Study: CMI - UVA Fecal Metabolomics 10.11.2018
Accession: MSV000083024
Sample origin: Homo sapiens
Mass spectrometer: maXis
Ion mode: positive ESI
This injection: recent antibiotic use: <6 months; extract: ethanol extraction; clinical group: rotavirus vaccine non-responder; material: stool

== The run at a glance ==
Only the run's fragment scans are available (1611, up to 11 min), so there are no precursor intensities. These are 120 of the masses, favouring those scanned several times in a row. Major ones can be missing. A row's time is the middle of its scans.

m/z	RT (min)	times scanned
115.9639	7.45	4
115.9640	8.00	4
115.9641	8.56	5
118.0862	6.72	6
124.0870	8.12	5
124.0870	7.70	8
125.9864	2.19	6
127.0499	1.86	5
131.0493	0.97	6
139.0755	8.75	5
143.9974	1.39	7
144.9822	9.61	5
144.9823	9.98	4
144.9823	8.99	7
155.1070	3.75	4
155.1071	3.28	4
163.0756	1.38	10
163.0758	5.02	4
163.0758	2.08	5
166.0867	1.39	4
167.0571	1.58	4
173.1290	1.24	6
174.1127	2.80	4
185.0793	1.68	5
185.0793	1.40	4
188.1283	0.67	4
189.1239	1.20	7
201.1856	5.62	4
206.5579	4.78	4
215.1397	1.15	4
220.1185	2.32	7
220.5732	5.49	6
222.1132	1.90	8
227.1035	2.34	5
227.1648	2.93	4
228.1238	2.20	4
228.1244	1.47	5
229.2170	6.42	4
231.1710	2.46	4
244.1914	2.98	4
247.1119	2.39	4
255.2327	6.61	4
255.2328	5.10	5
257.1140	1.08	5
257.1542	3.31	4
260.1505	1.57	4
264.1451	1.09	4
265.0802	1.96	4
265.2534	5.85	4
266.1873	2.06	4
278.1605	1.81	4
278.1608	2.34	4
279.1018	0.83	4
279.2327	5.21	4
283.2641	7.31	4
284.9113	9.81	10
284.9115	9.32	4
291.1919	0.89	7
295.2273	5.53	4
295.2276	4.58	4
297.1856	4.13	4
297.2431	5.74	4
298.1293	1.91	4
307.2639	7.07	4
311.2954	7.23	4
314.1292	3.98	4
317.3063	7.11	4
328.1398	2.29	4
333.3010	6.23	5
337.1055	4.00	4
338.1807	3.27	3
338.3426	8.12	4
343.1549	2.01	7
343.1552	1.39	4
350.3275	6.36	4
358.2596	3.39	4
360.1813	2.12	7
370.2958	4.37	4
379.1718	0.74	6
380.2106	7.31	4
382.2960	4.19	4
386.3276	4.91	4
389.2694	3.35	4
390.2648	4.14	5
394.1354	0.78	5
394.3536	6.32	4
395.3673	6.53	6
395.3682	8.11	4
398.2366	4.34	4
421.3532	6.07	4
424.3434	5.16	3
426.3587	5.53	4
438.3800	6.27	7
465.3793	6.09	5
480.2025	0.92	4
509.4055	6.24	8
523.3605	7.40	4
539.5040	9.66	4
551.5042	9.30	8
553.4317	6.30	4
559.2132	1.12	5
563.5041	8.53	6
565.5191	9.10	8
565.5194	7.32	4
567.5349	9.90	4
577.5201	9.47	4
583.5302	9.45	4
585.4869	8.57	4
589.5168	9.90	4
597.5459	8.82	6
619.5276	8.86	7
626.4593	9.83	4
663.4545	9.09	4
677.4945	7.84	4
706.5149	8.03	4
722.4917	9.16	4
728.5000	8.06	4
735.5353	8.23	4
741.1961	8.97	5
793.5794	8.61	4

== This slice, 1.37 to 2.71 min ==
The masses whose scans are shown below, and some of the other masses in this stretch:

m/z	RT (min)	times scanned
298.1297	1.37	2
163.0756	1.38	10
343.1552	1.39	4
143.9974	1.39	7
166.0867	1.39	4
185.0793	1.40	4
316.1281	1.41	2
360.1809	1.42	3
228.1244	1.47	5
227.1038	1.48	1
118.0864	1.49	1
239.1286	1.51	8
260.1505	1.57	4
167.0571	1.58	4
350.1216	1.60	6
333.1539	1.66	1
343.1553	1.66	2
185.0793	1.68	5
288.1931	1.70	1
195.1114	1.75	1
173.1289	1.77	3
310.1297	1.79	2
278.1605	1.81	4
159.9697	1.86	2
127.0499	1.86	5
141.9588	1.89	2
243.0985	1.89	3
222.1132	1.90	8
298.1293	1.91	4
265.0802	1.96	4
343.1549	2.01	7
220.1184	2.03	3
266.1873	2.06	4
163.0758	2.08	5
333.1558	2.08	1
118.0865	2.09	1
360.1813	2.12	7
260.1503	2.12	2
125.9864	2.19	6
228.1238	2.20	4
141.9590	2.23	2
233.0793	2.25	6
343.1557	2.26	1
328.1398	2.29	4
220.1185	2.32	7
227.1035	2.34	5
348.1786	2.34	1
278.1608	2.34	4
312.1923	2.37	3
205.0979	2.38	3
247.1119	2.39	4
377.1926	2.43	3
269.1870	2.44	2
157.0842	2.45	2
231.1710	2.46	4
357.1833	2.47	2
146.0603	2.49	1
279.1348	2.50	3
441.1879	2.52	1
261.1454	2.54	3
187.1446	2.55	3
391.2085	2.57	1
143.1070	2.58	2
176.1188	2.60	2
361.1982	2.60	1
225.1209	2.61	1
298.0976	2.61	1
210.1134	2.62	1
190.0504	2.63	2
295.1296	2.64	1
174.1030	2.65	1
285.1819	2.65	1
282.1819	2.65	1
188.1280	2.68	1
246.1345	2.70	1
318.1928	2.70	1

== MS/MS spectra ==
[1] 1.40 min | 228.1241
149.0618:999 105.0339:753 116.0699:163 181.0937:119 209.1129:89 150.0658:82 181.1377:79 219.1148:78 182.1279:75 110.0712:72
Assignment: The ion is C11H18NO4+. A better scan would help confirm this. Much of the strong signal is not assigned to this ion.

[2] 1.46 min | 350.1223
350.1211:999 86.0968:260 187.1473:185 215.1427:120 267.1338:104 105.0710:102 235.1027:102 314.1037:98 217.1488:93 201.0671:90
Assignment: The ion is C15H21NNaO7+. Another ion of the same compound would help confirm this.

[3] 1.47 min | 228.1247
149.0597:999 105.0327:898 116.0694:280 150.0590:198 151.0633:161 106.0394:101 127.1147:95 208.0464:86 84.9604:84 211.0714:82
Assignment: Likely 2-(2-Hydroxyethoxy)ethyl benzoate, O=C(OCCOCCO)c1ccccc1 (C11H14O4, [M+NH4]+). A better scan would help confirm this. (p = 0.78).
Ranked candidates for C11H14O4 [M+NH4]+:
  2-(2-Hydroxyethoxy)ethyl benzoate, O=C(OCCOCCO)c1ccccc1 (78%)
  other (22%)
Peaks:
  149.0597 C9H9O2+ (piece *CCOC(=O)c1ccccc1)
  105.0327 C7H5O+ benzoyl

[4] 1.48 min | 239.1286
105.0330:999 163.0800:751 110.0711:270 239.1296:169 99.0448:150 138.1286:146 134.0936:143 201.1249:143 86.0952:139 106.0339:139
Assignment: By mass alone: 110.0711 C5H8N3+, 99.0448 C5H7O2+. Often a marker: 110.0711 (histidine immonium); isomers are possible.

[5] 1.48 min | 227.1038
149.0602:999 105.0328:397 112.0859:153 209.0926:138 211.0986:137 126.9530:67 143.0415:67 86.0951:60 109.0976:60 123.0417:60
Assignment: Ion formula probably C10H15N2O4+. (p = 0.84).
Ranked candidates for C10H14N2O4 [M+H]+:
  Carbidopa, CC(Cc1ccc(O)c(O)c1)(NN)C(=O)O (10%)
  other (90%)
Peaks:
  209.0926 C10H13N2O3+ (loss of H2O)
  149.0602 C9H9O2+ (loss of CH6N2O2)
  105.0328 C7H5O+

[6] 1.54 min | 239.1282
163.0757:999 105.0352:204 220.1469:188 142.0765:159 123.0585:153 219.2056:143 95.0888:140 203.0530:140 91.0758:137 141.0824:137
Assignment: Ion formula probably C13H19O4+. Much of the strong signal is not assigned to this ion.

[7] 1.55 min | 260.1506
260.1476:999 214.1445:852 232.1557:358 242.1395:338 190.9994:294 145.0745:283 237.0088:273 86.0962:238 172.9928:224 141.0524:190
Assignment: Mass differences fit H2O to 242.1395, CO to 232.1557, CH2O2 to 214.1445. By mass alone: 86.0962 C5H12N+. Often a marker: 86.0962 (leucine or isoleucine immonium); isomers are possible.

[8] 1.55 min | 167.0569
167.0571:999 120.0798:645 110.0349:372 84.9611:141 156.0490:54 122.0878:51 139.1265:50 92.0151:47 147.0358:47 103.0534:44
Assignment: The ion is C6H7N4O2+.

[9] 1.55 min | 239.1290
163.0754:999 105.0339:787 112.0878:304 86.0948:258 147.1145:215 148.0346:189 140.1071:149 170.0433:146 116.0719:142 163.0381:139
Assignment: Unknown.

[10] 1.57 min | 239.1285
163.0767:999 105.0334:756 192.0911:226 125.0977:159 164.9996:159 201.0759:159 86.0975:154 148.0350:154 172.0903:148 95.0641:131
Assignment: Unknown.

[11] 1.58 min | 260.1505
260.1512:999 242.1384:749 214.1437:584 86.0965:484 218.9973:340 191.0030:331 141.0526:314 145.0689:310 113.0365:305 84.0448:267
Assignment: Candidate ion formulas, none certain: C12H22NO5+ 0.83. Top candidate: [M+H]+ of C12H21NO5. Under C12H22NO5+: assigned product ions: 242.1384 C12H20NO4+, 214.1437 C11H20NO3+, 86.0965 C5H12N+, 84.0448 C4H6NO+. Mass differences fit CH2O2 to 214.1437.

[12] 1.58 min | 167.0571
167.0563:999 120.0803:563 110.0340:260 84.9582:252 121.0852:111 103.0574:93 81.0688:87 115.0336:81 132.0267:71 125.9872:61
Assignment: The ion is C6H7N4O2+. A better scan would help confirm this.

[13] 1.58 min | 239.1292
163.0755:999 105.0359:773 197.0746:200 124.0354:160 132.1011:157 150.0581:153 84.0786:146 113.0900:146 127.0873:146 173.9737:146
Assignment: Ion formula probably C13H19O4+. A better scan would help confirm this. Much of the strong signal is not assigned to this ion.

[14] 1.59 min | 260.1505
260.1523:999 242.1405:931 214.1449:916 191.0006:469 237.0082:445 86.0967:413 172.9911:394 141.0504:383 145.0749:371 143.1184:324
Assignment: Mass differences fit H2O to 242.1405, CH2O2 to 214.1449. By mass alone: 143.1184 C7H15N2O+, 86.0967 C5H12N+. Often a marker: 86.0967 (leucine or isoleucine immonium); isomers are possible.

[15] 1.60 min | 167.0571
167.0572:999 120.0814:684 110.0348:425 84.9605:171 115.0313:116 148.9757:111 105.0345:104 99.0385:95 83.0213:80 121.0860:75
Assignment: The ion is C6H7N4O2+. A better scan would help confirm this.

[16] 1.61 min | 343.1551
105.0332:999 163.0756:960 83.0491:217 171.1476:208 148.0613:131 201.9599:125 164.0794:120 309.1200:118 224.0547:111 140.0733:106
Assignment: By mass alone: 83.0491 C5H7O+.

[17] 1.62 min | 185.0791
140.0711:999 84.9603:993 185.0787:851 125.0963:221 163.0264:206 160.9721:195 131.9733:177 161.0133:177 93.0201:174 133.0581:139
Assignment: By mass alone: 140.0711 C7H10NO2+, 125.0963 C8H13O+.

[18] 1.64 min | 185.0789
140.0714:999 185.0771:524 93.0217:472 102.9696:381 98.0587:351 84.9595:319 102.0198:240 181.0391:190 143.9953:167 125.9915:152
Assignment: By mass alone: 140.0714 C7H10NO2+.

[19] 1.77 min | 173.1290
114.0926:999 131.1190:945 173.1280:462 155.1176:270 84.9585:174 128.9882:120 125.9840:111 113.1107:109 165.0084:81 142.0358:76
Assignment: Ion formula probably C8H17N2O2+. A better scan would help confirm this.

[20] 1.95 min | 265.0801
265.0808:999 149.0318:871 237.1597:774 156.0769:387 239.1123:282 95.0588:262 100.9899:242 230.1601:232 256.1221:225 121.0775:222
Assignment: The ion is C10H14N2NaO5+. Another ion of the same compound would help confirm this. Much of the strong signal is not assigned to this ion.

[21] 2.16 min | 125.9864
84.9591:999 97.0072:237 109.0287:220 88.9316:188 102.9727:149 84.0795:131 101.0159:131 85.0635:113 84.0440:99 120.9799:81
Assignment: Likely inorganic or metal-containing ion. (p = 0.80)

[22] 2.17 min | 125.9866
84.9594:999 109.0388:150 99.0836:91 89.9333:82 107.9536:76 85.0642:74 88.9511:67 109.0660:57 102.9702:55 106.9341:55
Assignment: Likely inorganic or metal-containing ion. A better scan would help confirm this. (p = 0.78)

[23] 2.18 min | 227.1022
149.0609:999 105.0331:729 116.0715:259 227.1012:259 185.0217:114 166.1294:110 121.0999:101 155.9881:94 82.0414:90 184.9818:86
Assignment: Ion formula probably C10H15N2O4+. A better scan would help confirm this.

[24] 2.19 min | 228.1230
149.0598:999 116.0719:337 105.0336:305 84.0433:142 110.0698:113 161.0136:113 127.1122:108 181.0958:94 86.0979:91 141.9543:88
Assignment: Ion formula probably C11H18NO4+. (p = 0.78).
Peaks:
  149.0598 C9H9O2+
  127.1122 C8H15O+
  105.0336 C7H5O+

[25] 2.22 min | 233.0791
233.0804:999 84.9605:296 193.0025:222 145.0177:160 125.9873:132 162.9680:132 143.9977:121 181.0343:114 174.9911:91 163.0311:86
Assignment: No annotation.

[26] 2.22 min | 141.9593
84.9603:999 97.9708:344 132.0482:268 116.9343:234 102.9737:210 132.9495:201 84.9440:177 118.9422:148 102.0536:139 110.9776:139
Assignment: Likely inorganic or metal-containing ion. (p = 0.65)

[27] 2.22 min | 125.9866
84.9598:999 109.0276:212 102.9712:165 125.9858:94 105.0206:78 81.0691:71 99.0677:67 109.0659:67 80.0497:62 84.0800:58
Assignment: Likely calcium adduct ion: CaC3H4NO2+. (p = 0.65)

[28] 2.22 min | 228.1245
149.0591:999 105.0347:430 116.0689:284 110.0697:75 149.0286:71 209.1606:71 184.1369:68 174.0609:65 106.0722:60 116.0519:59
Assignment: The ion is C11H18NO4+. A better scan would help confirm this. (p = 0.92).
Ranked candidates for C11H14O4 [M+NH4]+:
  2-(2-Hydroxyethoxy)ethyl benzoate, O=C(OCCOCCO)c1ccccc1 (26%)
  2-(methoxymethoxy)ethyl benzoate, COCOCCOC(=O)c1ccccc1 (3%)
  other (71%)
Peaks:
  149.0591 C9H9O2+

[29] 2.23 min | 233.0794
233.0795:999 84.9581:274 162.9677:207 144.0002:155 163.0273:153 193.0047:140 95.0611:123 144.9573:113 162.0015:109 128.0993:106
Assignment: By mass alone: 95.0611 C5H7N2+.

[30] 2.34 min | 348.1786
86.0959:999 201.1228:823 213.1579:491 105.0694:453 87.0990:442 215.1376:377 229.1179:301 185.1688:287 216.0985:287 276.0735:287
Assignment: By mass alone: 105.0694 C8H9+, 86.0959 C5H12N+. Often a marker: 86.0959 (leucine or isoleucine immonium); isomers are possible.

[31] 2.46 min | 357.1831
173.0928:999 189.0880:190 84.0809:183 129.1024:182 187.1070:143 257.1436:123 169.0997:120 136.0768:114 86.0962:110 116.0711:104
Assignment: By mass alone: 129.1024 C6H13N2O+, 116.0711 C5H10NO2+, 86.0962 C5H12N+, 84.0809 C5H10N+. Often a marker: 84.0809 (lysine or pipecolate immonium); isomers are possible.

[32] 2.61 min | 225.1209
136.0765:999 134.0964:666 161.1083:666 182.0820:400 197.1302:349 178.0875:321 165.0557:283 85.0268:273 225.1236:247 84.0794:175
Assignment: No confident match or formula.

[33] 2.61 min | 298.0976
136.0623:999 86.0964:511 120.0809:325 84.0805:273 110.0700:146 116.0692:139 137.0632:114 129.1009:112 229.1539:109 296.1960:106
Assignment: Ion formula probably C11H16N5O3S+. (p = 0.53).
Peaks:
  136.0623 C5H6N5+
  120.0809 C8H10N+
  86.0964 C5H12N+
  84.0805 C5H10N+

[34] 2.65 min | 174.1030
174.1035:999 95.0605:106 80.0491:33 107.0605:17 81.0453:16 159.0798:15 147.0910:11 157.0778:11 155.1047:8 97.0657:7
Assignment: Ion C10H12N3+, likely [M+H]+ of C10H11N3; structure open. (p = 0.71).
Peaks:
  174.1035 C10H12N3+ (precursor)
  159.0798 C9H9N3+•
  147.0910 C9H11N2+ (loss of HCN)
  107.0605 C6H7N2+ (loss of C4H5N)
  95.0605 C5H7N2+ (loss of C5H5N)
  81.0453 C4H5N2+ (loss of C6H7N)
  80.0491 C5H6N+ (loss of C5H6N2)

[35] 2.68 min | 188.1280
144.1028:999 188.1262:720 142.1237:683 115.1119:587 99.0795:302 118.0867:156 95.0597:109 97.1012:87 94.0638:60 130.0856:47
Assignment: By mass alone: 144.1028 C7H14NO2+, 118.0867 C5H12NO2+, 115.1119 C7H15O+, 97.1012 C7H13+.

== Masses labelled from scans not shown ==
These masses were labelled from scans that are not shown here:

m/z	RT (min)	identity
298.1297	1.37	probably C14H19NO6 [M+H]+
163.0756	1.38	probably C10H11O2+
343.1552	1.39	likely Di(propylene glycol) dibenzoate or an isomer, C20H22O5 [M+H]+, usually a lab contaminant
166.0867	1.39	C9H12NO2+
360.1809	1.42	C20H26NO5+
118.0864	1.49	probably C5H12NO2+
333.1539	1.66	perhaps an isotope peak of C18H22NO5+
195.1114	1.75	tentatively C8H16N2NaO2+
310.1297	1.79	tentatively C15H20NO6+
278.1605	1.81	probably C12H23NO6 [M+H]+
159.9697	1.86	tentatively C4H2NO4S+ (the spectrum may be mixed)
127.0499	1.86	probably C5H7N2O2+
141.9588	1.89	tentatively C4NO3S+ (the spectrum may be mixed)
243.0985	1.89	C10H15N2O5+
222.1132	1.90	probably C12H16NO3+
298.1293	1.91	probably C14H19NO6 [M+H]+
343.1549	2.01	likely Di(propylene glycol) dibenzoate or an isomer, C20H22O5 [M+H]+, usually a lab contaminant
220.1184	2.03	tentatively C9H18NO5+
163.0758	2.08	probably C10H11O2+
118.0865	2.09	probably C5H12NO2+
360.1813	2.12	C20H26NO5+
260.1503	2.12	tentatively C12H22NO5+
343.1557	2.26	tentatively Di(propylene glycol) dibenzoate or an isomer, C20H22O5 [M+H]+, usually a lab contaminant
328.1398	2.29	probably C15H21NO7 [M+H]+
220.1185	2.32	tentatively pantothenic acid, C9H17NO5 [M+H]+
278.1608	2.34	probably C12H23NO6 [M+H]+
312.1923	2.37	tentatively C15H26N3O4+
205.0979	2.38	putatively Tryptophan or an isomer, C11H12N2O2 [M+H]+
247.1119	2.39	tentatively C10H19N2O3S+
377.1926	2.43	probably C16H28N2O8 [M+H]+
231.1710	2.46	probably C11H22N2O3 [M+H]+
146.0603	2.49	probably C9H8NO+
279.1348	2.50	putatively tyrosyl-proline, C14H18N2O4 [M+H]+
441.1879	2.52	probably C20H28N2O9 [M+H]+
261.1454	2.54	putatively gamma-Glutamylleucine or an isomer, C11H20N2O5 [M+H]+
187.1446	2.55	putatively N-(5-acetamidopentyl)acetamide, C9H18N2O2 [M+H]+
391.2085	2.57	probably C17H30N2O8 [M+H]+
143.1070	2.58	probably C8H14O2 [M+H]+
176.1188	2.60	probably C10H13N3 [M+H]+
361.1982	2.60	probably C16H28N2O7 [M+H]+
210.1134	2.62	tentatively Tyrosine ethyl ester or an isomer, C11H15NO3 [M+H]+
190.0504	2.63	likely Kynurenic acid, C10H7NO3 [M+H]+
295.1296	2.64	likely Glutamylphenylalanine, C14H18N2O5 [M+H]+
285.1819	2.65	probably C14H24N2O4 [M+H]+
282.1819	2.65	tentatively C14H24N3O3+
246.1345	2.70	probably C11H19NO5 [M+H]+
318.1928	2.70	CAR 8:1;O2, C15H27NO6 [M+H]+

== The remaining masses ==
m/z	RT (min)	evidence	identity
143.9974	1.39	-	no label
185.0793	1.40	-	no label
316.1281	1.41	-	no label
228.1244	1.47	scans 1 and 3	likely 2-(2-Hydroxyethoxy)ethyl benzoate, C11H14O4 [M+NH4]+, usually a lab contaminant
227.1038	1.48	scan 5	tentatively C10H15N2O4+
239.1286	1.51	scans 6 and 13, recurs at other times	tentatively C13H19O4+ (the spectrum may be mixed) (perhaps background, or a peak's tail)
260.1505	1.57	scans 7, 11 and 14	no label
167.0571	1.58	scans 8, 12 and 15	probably C6H7N4O2+
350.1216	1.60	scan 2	probably C15H21NNaO7+
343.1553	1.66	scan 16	no label
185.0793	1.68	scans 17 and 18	no label
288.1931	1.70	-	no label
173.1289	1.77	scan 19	tentatively C8H17N2O2+
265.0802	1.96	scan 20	probably C10H14N2NaO5+ (the spectrum may be mixed)
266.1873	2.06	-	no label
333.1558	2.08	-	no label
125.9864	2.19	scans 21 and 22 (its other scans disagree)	probably an inorganic or metal-containing ion
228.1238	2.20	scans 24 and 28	tentatively C11H18NO4+
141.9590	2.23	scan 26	probably an inorganic or metal-containing ion
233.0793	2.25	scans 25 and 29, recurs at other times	no label (perhaps background, or a peak's tail)
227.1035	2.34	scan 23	tentatively C10H15N2O4+
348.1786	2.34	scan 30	no label
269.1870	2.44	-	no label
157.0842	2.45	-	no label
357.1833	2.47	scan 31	no label
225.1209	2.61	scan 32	no label
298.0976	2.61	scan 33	tentatively C11H16N5O3S+
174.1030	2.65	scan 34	probably C10H11N3 [M+H]+
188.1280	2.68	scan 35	no label